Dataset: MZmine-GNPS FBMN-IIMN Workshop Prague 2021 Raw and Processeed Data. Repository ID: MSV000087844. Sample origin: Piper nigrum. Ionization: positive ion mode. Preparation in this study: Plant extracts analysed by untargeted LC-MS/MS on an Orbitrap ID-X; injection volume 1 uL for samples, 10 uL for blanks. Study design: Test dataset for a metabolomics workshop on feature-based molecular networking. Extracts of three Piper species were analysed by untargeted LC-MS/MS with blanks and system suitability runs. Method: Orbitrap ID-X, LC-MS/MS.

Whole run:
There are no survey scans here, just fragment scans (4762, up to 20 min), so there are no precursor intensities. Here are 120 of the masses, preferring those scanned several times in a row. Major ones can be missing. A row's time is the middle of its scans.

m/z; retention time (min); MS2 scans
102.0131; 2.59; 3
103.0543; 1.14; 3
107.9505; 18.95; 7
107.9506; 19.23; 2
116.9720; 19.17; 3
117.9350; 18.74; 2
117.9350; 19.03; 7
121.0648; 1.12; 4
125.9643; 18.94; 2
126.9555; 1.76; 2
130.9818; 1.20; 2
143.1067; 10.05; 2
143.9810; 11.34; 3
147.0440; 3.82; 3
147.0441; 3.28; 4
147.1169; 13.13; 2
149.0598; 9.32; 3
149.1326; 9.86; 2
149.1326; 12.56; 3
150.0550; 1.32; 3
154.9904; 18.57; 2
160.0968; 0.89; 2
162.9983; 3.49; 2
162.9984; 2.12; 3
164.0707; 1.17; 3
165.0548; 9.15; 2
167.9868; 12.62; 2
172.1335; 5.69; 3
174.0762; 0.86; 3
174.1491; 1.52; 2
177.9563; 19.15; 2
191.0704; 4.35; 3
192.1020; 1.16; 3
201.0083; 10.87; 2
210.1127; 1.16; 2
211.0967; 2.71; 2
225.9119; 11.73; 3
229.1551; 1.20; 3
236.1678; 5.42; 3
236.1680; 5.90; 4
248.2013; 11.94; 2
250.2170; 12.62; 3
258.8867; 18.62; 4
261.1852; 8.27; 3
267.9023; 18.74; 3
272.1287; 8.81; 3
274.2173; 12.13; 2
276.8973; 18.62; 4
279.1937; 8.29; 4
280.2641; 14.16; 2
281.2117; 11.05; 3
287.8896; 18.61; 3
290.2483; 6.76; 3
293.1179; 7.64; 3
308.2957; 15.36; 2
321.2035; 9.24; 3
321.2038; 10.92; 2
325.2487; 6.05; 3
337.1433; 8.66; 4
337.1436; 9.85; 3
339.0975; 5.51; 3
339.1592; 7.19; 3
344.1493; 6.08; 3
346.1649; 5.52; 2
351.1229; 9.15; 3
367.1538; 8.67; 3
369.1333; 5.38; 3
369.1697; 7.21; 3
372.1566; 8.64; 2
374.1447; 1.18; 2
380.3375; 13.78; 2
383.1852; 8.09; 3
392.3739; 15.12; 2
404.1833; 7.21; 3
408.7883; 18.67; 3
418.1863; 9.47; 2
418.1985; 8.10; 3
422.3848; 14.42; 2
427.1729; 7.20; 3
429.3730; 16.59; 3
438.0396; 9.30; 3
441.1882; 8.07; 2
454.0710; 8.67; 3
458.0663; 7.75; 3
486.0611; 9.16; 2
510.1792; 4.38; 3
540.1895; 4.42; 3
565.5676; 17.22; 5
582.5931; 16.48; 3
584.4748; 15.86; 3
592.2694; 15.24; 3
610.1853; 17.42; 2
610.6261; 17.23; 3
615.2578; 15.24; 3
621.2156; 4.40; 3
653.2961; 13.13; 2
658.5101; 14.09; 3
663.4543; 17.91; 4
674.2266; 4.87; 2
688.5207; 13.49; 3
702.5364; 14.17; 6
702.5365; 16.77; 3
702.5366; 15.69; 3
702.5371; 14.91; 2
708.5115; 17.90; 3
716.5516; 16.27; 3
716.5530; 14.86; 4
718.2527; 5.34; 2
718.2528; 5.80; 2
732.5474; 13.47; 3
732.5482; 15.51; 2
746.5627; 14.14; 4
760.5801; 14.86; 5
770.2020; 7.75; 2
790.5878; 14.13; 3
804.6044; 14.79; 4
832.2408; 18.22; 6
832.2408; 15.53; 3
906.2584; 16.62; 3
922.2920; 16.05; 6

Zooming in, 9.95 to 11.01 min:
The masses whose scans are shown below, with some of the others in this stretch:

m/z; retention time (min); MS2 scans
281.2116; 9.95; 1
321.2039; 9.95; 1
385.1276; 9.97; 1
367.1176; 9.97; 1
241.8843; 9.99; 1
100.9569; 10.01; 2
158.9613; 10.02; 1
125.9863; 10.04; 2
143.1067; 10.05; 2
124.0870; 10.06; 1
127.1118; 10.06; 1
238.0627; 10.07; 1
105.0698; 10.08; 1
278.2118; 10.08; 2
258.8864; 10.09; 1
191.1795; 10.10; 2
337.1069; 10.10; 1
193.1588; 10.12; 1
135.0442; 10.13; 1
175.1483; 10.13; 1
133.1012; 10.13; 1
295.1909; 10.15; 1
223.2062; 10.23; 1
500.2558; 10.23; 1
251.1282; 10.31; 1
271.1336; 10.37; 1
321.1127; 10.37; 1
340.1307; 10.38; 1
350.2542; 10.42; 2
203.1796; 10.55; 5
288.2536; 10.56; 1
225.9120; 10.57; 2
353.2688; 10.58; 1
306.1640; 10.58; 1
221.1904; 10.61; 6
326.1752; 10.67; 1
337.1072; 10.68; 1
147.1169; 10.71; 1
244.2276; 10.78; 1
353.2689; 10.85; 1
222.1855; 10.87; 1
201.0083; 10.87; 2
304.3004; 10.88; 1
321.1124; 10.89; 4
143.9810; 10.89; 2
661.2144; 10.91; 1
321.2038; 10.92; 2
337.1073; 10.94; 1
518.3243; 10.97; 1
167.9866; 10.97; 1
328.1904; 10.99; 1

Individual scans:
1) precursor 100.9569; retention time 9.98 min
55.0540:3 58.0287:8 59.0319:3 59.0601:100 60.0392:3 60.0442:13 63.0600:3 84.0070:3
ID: Unassigned.

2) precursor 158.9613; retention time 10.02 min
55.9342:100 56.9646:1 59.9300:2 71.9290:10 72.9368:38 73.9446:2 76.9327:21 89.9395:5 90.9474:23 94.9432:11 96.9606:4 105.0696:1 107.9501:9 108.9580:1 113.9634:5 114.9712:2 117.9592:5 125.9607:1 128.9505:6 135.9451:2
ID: Reads as salt cluster ion. (p = 0.80)

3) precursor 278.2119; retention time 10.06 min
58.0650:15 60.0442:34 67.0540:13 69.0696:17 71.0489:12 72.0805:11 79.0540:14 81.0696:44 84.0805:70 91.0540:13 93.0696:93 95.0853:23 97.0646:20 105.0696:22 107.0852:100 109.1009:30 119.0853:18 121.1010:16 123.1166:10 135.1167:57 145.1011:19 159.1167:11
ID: Composition C17H28NO2+; not identified further. (p = 0.99).
Peak formulas, by exact mass: 58.0650 = C3H8N+; 60.0442 = C2H6NO+; 67.0540 = C5H7+; 69.0696 = C5H9+; 71.0489 = C4H7O+; 72.0805 = C4H10N+; 79.0540 = C6H7+; 81.0696 = C6H9+; 84.0805 = C5H10N+; 91.0540 = C7H7+; 93.0696 = C7H9+; 95.0853 = C7H11+; 97.0646 = C6H9O+; 105.0696 = C8H9+; 107.0852 = C8H11+; 109.1009 = C8H13+; 119.0853 = C9H11+; 121.1010 = C9H13+; 123.1166 = C9H15+; 135.1167 = C10H15+; 145.1011 = C11H13+; 159.1167 = C12H15+

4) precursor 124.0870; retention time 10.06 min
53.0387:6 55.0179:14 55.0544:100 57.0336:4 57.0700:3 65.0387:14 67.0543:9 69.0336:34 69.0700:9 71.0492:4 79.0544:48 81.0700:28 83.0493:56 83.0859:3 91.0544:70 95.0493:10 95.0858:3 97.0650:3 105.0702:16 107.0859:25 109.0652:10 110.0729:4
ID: Likely formula C6H9N3 ([M+H]+, ion C6H10N3+).

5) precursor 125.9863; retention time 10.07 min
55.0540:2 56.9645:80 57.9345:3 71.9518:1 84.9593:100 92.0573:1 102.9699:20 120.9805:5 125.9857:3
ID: Reads as calcium adduct ion (CaC3H4NO2+). (p = 0.65)

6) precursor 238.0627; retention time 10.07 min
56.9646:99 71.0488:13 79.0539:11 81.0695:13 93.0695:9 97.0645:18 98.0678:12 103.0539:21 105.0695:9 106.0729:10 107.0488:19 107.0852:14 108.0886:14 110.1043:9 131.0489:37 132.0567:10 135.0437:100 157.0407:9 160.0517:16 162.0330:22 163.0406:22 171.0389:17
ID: By mass alone: 107.0852 C8H11+, 107.0488 C7H7O+, 105.0695 C8H9+, 103.0539 C8H7+, 97.0645 C6H9O+, 93.0695 C7H9+, 81.0695 C6H9+, 79.0539 C6H7+, 71.0488 C4H7O+.

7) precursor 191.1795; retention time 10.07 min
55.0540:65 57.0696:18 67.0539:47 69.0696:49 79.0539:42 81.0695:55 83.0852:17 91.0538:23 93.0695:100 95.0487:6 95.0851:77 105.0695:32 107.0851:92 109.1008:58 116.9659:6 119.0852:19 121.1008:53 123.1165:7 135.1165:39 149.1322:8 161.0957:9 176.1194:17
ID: Composition C14H23+; not identified further. (p = 1.00).
Peak formulas, by exact mass: 55.0540 = C4H7+; 57.0696 = C4H9+; 67.0539 = C5H7+; 69.0696 = C5H9+; 79.0539 = C6H7+; 81.0695 = C6H9+; 83.0852 = C6H11+; 91.0538 = C7H7+; 93.0695 = C7H9+ loss of C7H14; 95.0851 = C7H11+ loss of C7H12; 105.0695 = C8H9+ loss of C6H14; 107.0851 = C8H11+ loss of C6H12; 109.1008 = C8H13+ loss of C6H10; 119.0852 = C9H11+ loss of C5H12; 121.1008 = C9H13+ loss of C5H10; 123.1165 = C9H15+ loss of C5H8; 135.1165 = C10H15+ loss of C4H8; 149.1322 = C11H17+ loss of C3H6

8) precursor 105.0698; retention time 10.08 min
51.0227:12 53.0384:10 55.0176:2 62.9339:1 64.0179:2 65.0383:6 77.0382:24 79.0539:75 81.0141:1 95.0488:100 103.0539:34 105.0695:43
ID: Composition C8H9+; not identified further.

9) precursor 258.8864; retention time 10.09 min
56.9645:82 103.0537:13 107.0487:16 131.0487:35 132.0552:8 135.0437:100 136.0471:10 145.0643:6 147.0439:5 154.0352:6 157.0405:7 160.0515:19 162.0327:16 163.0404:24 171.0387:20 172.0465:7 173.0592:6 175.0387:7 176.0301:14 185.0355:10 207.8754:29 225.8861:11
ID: Reads as inorganic or metal-containing ion. A better scan would help confirm this. (p = 0.78)

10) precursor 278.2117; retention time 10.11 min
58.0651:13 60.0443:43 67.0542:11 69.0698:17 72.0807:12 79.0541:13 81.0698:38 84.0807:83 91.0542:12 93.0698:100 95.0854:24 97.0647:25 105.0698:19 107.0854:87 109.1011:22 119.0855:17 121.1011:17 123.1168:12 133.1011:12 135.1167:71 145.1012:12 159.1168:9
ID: Composition C17H28NO2+; not identified further. (p = 0.99).
Peak formulas, by exact mass: 58.0651 = C3H8N+; 60.0443 = C2H6NO+; 67.0542 = C5H7+; 69.0698 = C5H9+; 72.0807 = C4H10N+; 79.0541 = C6H7+; 81.0698 = C6H9+; 84.0807 = C5H10N+; 91.0542 = C7H7+; 93.0698 = C7H9+; 95.0854 = C7H11+; 97.0647 = C6H9O+; 105.0698 = C8H9+; 107.0854 = C8H11+; 109.1011 = C8H13+; 119.0855 = C9H11+; 121.1011 = C9H13+; 123.1168 = C9H15+; 133.1011 = C10H13+; 135.1167 = C10H15+; 145.1012 = C11H13+; 159.1168 = C12H15+

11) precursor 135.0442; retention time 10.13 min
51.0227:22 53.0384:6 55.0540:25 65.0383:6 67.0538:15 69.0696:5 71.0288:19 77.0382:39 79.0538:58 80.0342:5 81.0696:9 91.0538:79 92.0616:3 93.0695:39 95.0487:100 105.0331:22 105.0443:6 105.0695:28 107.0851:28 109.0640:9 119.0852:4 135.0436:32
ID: Composition C8H7O2+; not identified further. (p = 1.00).
Peak formulas, by exact mass: 51.0227 = C4H3+ loss of C4H4O2; 53.0384 = C4H5+ loss of C4H2O2; 65.0383 = C5H5+ loss of C3H2O2; 77.0382 = C6H5+ loss of C2H2O2; 79.0538 = C6H7+ loss of C2O2; 91.0538 = C7H7+ loss of CO2; 105.0331 = C7H5O+ loss of CH2O; 135.0436 = precursor

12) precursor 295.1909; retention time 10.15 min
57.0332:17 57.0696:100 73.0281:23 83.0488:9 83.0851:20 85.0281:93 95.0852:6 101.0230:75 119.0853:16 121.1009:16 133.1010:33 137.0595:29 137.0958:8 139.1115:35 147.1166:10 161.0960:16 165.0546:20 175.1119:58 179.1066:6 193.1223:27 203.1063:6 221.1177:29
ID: Composition C17H27O4+; not identified further. (p = 1.00).
Peak formulas, by exact mass: 57.0332 = C3H5O+; 57.0696 = C4H9+; 73.0281 = C3H5O2+; 83.0488 = C5H7O+; 83.0851 = C6H11+; 85.0281 = C4H5O2+; 95.0852 = C7H11+; 101.0230 = C4H5O3+; 119.0853 = C9H11+; 121.1009 = C9H13+; 133.1010 = C10H13+; 137.0595 = C8H9O2+; 137.0958 = C9H13O+; 139.1115 = C9H15O+; 147.1166 = C11H15+; 161.0960 = C11H13O+; 165.0546 = C9H9O3+; 175.1119 = C12H15O+; 179.1066 = C11H15O2+; 193.1223 = C12H17O2+

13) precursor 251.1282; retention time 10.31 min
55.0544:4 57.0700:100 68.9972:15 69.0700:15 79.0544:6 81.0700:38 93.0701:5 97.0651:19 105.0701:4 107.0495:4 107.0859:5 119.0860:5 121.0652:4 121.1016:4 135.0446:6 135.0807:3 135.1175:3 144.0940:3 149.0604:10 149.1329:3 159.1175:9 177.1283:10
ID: Likely formula C14H18O4 ([M+H]+, ion C14H19O4+). (p = 0.99).
Peak formulas, by exact mass: 57.0700 = C4H9+; 68.9972 = C3HO2+; 69.0700 = C5H9+; 79.0544 = C6H7+; 81.0700 = C6H9+; 93.0701 = C7H9+; 97.0651 = C6H9O+; 107.0859 = C8H11+; 119.0860 = C9H11+; 121.1016 = C9H13+; 135.0446 = C8H7O2+
Structure candidates for C14H18O4 [M+H]+, most likely first: 3,6-ditert-butylfuro[3,2-b]furan-2,5-dione, CC(C)(C)C1=C2OC(=O)C(C(C)(C)C)=C2OC1=O 10%; 1,4-ditert-butylfuro[3,4-c]furan-3,6-dione, CC(C)(C)C1=C2C(=O)OC(C(C)(C)C)=C2C(=O)O1 7%; C=CC1(C)COC(=O)C12OC(C(C)CC)=CC2=O 6%; something else 77%

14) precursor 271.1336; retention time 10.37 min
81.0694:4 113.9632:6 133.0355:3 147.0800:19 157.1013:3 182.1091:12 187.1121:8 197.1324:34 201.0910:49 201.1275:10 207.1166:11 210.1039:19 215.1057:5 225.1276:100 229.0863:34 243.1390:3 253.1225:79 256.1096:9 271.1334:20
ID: Composition C17H19O3+; not identified further. (p = 0.99).
Peak formulas, by exact mass: 147.0800 = C10H11O+; 182.1091 = C14H14+•; 187.1121 = C13H15O+ loss of C4H4O2; 197.1324 = C15H17+ loss of C2H2O3; 201.0910 = C13H13O2+ loss of C4H6O; 201.1275 = C14H17O+ loss of C3H2O2; 207.1166 = C16H15+ loss of CH2O2 + H2O; 210.1039 = C15H14O+•; 215.1057 = C14H15O2+ loss of C3H4O; 225.1276 = C16H17O+ loss of CH2O2; 253.1225 = C17H17O2+ loss of H2O; 271.1334 = precursor

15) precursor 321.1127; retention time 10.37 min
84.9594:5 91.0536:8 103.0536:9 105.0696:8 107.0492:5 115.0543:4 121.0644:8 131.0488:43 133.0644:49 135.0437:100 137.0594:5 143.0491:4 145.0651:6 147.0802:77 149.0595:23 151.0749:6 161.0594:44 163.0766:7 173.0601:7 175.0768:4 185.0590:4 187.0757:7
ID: Level 3: related to the [M+H-H2O]+ ion of Knemolic acid B, O=C(O)c1c(O)cccc1CCCCCCc1ccc2c(c1)OCO2, with -H4 (-4.0313 Da). (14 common, 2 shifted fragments) That gives C20H17O4+. Treat the relationship as a lead only.
Peak formulas, by exact mass: 91.0536 = C7H7+; 103.0536 = C8H7+; 105.0696 = C8H9+; 107.0492 = C7H7O+; 115.0543 = C9H7+; 121.0644 = C8H9O+; 131.0488 = C9H7O+; 133.0644 = C9H9O+; 135.0437 = C8H7O2+; 137.0594 = C8H9O2+; 143.0491 = C10H7O+; 145.0651 = C10H9O+; 147.0802 = C10H11O+; 149.0595 = C9H9O2+; 161.0594 = C10H9O2+; 173.0601 = C11H9O2+; 185.0590 = C12H9O2+

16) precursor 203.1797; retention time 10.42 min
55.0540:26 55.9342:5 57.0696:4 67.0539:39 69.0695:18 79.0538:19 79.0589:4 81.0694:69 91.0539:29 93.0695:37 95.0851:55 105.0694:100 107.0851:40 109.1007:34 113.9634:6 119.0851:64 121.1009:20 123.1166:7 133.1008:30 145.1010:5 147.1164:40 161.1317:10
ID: Composition C15H23+; not identified further. (p = 1.00).
Peak formulas, by exact mass: 55.0540 = C4H7+; 57.0696 = C4H9+; 67.0539 = C5H7+; 69.0695 = C5H9+; 79.0538 = C6H7+; 81.0694 = C6H9+; 91.0539 = C7H7+; 93.0695 = C7H9+; 95.0851 = C7H11+; 105.0694 = C8H9+ loss of C7H14; 107.0851 = C8H11+ loss of C7H12; 109.1007 = C8H13+ loss of C7H10; 119.0851 = C9H11+ loss of C6H12; 121.1009 = C9H13+ loss of C6H10; 123.1166 = C9H15+ loss of C6H8; 133.1008 = C10H13+ loss of C5H10; 145.1010 = C11H13+ loss of C4H10; 147.1164 = C11H15+ loss of C4H8; 161.1317 = C12H17+ loss of C3H6

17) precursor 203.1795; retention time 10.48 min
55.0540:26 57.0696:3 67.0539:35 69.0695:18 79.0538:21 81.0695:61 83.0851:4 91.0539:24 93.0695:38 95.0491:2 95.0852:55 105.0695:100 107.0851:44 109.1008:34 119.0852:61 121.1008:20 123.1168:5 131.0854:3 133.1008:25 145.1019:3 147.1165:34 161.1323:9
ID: Composition C15H23+; not identified further. (p = 1.00).
Peak formulas, by exact mass: 55.0540 = C4H7+; 67.0539 = C5H7+; 69.0695 = C5H9+; 79.0538 = C6H7+; 81.0695 = C6H9+; 83.0851 = C6H11+; 91.0539 = C7H7+; 93.0695 = C7H9+; 95.0852 = C7H11+; 105.0695 = C8H9+ loss of C7H14; 107.0851 = C8H11+ loss of C7H12; 109.1008 = C8H13+ loss of C7H10; 119.0852 = C9H11+ loss of C6H12; 121.1008 = C9H13+ loss of C6H10; 123.1168 = C9H15+ loss of C6H8; 133.1008 = C10H13+ loss of C5H10; 147.1165 = C11H15+ loss of C4H8; 161.1323 = C12H17+ loss of C3H6

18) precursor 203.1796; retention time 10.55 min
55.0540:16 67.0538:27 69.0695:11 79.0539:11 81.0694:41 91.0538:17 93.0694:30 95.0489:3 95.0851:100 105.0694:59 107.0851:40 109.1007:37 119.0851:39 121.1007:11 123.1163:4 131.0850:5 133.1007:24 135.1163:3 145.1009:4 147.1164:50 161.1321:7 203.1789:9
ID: Composition C15H23+; not identified further. (p = 1.00).
Peak formulas, by exact mass: 55.0540 = C4H7+; 67.0538 = C5H7+; 69.0695 = C5H9+; 79.0539 = C6H7+; 81.0694 = C6H9+; 91.0538 = C7H7+; 93.0694 = C7H9+; 95.0851 = C7H11+; 105.0694 = C8H9+ loss of C7H14; 107.0851 = C8H11+ loss of C7H12; 109.1007 = C8H13+ loss of C7H10; 119.0851 = C9H11+ loss of C6H12; 121.1007 = C9H13+ loss of C6H10; 123.1163 = C9H15+ loss of C6H8; 131.0850 = C10H11+ loss of C5H12; 133.1007 = C10H13+ loss of C5H10; 145.1009 = C11H13+ loss of C4H10; 147.1164 = C11H15+ loss of C4H8; 161.1321 = C12H17+ loss of C3H6; 203.1789 = precursor

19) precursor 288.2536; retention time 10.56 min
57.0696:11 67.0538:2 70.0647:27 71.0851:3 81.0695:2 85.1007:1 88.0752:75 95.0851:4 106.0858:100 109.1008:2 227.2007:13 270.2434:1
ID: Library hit: Lauryl diethanolamide; C16H33NO3; [M+H]+; CCCCCCCCCCCC(=O)N(CCO)CCO. Branching and double-bond position are not determined by this spectrum.
Peak formulas, by exact mass: 57.0696 = C4H9+; 67.0538 = C5H7+; 70.0647 = C4H8N+; 71.0851 = C5H11+; 81.0695 = C6H9+; 85.1007 = C6H13+; 88.0752 = C4H10NO+; 95.0851 = C7H11+; 106.0858 = C4H12NO2+; 109.1008 = C8H13+; 227.2007 = C14H27O2+ loss of C2H7NO

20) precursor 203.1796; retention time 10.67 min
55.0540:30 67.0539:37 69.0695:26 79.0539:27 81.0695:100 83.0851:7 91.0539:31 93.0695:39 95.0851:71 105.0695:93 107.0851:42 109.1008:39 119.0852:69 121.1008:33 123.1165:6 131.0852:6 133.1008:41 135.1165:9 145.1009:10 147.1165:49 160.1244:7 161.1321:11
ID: Composition C15H23+; not identified further. (p = 1.00).
Peak formulas, by exact mass: 55.0540 = C4H7+; 67.0539 = C5H7+; 69.0695 = C5H9+; 79.0539 = C6H7+; 81.0695 = C6H9+; 83.0851 = C6H11+; 91.0539 = C7H7+; 93.0695 = C7H9+; 95.0851 = C7H11+; 105.0695 = C8H9+ loss of C7H14; 107.0851 = C8H11+ loss of C7H12; 109.1008 = C8H13+ loss of C7H10; 119.0852 = C9H11+ loss of C6H12; 121.1008 = C9H13+ loss of C6H10; 123.1165 = C9H15+ loss of C6H8; 131.0852 = C10H11+ loss of C5H12; 133.1008 = C10H13+ loss of C5H10; 135.1165 = C10H15+ loss of C5H8; 145.1009 = C11H13+ loss of C4H10; 147.1165 = C11H15+ loss of C4H8; 161.1321 = C12H17+ loss of C3H6

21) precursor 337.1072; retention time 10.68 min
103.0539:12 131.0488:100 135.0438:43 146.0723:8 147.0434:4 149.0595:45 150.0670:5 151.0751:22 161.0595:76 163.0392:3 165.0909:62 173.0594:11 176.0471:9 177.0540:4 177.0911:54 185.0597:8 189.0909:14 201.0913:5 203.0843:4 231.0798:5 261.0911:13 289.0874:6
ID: Composition C20H17O5+; not identified further. (p = 1.00).
Peak formulas, by exact mass: 103.0539 = C8H7+; 131.0488 = C9H7O+; 135.0438 = C8H7O2+; 147.0434 = C9H7O2+; 149.0595 = C9H9O2+; 151.0751 = C9H11O2+; 161.0595 = C10H9O2+; 173.0594 = C11H9O2+; 185.0597 = C12H9O2+; 189.0909 = C12H13O2+; 201.0913 = C13H13O2+; 231.0798 = C17H11O+; 261.0911 = C18H13O2+ loss of C2H4O3

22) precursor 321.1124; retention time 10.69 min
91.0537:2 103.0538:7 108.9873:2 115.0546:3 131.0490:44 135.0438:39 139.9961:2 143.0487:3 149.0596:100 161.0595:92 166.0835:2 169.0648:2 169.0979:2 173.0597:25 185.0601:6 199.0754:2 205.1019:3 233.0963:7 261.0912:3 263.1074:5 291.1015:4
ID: Composition C20H17O4+; not identified further. (p = 0.99).
Peak formulas, by exact mass: 103.0538 = C8H7+; 131.0490 = C9H7O+; 135.0438 = C8H7O2+; 149.0596 = C9H9O2+; 161.0595 = C10H9O2+; 173.0597 = C11H9O2+; 185.0601 = C12H9O2+; 233.0963 = C17H13O+ loss of C3H4O3; 291.1015 = C19H15O3+ loss of CH2O

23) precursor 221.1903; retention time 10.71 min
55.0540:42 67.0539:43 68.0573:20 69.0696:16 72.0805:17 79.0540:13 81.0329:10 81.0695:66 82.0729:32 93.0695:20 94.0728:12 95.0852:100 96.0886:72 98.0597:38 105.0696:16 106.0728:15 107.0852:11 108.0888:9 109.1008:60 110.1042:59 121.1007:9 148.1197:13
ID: Composition C15H25O+; not identified further. (p = 1.00).
Peak formulas, by exact mass: 55.0540 = C4H7+; 67.0539 = C5H7+; 69.0696 = C5H9+; 79.0540 = C6H7+; 81.0329 = C5H5O+; 81.0695 = C6H9+; 93.0695 = C7H9+; 95.0852 = C7H11+; 105.0696 = C8H9+; 107.0852 = C8H11+; 109.1008 = C8H13+; 121.1007 = C9H13+
Structure candidates for C15H24O [M+H]+, most likely first: Khusimol, C=C1C2CCC(CO)C23CCC(C3)C1(C)C 7%; b-Caryophyllene oxide, C=C1CCC2OC2(C)CCC2C1CC2(C)C 4%; something else 89%

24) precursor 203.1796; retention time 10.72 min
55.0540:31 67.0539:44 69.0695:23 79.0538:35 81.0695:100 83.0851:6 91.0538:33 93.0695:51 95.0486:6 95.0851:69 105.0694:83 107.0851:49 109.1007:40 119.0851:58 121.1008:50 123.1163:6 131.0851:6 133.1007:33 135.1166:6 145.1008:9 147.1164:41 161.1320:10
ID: Composition C15H23+; not identified further. (p = 1.00).
Peak formulas, by exact mass: 55.0540 = C4H7+; 67.0539 = C5H7+; 69.0695 = C5H9+; 79.0538 = C6H7+; 81.0695 = C6H9+; 83.0851 = C6H11+; 91.0538 = C7H7+; 93.0695 = C7H9+; 95.0851 = C7H11+; 105.0694 = C8H9+ loss of C7H14; 107.0851 = C8H11+ loss of C7H12; 109.1007 = C8H13+ loss of C7H10; 119.0851 = C9H11+ loss of C6H12; 121.1008 = C9H13+ loss of C6H10; 123.1163 = C9H15+ loss of C6H8; 131.0851 = C10H11+ loss of C5H12; 133.1007 = C10H13+ loss of C5H10; 135.1166 = C10H15+ loss of C5H8; 145.1008 = C11H13+ loss of C4H10; 147.1164 = C11H15+ loss of C4H8; 161.1320 = C12H17+ loss of C3H6

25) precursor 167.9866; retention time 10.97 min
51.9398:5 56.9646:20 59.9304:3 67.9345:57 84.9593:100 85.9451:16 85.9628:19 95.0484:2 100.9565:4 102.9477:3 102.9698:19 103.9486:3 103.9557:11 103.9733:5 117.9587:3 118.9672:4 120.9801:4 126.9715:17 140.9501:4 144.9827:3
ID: Reads as inorganic or metal-containing ion. (p = 0.80)

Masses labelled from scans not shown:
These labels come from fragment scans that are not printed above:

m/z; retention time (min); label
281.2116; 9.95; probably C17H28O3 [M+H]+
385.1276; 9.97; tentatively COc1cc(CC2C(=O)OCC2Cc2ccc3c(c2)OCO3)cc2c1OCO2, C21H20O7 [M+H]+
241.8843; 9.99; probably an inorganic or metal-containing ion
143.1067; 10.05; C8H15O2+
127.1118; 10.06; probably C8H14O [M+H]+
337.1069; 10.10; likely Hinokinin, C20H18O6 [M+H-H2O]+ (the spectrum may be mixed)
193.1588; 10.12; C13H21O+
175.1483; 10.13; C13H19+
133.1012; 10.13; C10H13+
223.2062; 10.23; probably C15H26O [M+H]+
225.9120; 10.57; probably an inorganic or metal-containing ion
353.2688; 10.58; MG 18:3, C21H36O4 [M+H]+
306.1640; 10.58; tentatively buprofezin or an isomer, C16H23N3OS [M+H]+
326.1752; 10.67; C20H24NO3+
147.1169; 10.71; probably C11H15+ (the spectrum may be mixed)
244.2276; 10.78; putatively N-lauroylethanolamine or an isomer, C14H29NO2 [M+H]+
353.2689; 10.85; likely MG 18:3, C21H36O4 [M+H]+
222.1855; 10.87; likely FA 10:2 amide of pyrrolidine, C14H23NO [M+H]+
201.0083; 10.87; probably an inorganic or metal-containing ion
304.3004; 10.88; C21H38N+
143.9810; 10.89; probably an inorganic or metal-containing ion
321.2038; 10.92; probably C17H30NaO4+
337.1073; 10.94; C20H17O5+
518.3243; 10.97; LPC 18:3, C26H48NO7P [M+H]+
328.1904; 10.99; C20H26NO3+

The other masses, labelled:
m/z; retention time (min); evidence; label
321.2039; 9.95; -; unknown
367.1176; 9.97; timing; probably [M+H-H2O]+ of the molecule that gives 385.1276 (C21H20O7)
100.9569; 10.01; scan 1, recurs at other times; unknown (perhaps background, or a peak's tail)
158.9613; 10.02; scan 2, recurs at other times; probably a salt cluster ion (perhaps background, or a peak's tail)
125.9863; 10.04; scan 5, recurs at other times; probably a calcium adduct ion (perhaps background, or a peak's tail)
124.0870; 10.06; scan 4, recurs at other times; probably C6H9N3 [M+H]+ (perhaps background, or a peak's tail)
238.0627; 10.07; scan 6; unknown
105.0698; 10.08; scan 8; probably C8H9+
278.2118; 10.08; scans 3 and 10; C17H28NO2+
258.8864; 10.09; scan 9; probably an inorganic or metal-containing ion
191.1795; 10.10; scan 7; C14H23+
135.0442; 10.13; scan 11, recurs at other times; C8H7O2+ (perhaps background, or a peak's tail)
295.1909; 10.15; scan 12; C17H27O4+
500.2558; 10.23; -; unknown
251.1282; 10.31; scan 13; probably C14H18O4 [M+H]+
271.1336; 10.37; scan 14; C17H19O3+
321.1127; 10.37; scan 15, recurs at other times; C20H17O4+ (perhaps background, or a peak's tail)
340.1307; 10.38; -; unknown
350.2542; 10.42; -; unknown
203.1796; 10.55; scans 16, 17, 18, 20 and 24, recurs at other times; C15H23+ (perhaps background, or a peak's tail)
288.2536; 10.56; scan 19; putatively Lauryl diethanolamide or an isomer, C16H33NO3 [M+H]+, usually a lab contaminant
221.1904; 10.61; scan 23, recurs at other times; C15H25O+ (perhaps background, or a peak's tail)
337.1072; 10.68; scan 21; C20H17O5+
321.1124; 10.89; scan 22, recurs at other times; C20H17O4+ (perhaps background, or a peak's tail)
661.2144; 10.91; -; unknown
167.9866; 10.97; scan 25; probably an inorganic or metal-containing ion

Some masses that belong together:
- At 9.97 min, 2 masses probably come from one molecule, tentatively COc1cc(CC2C(=O)OCC2Cc2ccc3c(c2)OCO3)cc2c1OCO2 (C21H20O7): 385.1276 [M+H]+ and 367.1176 [M+H-H2O]+.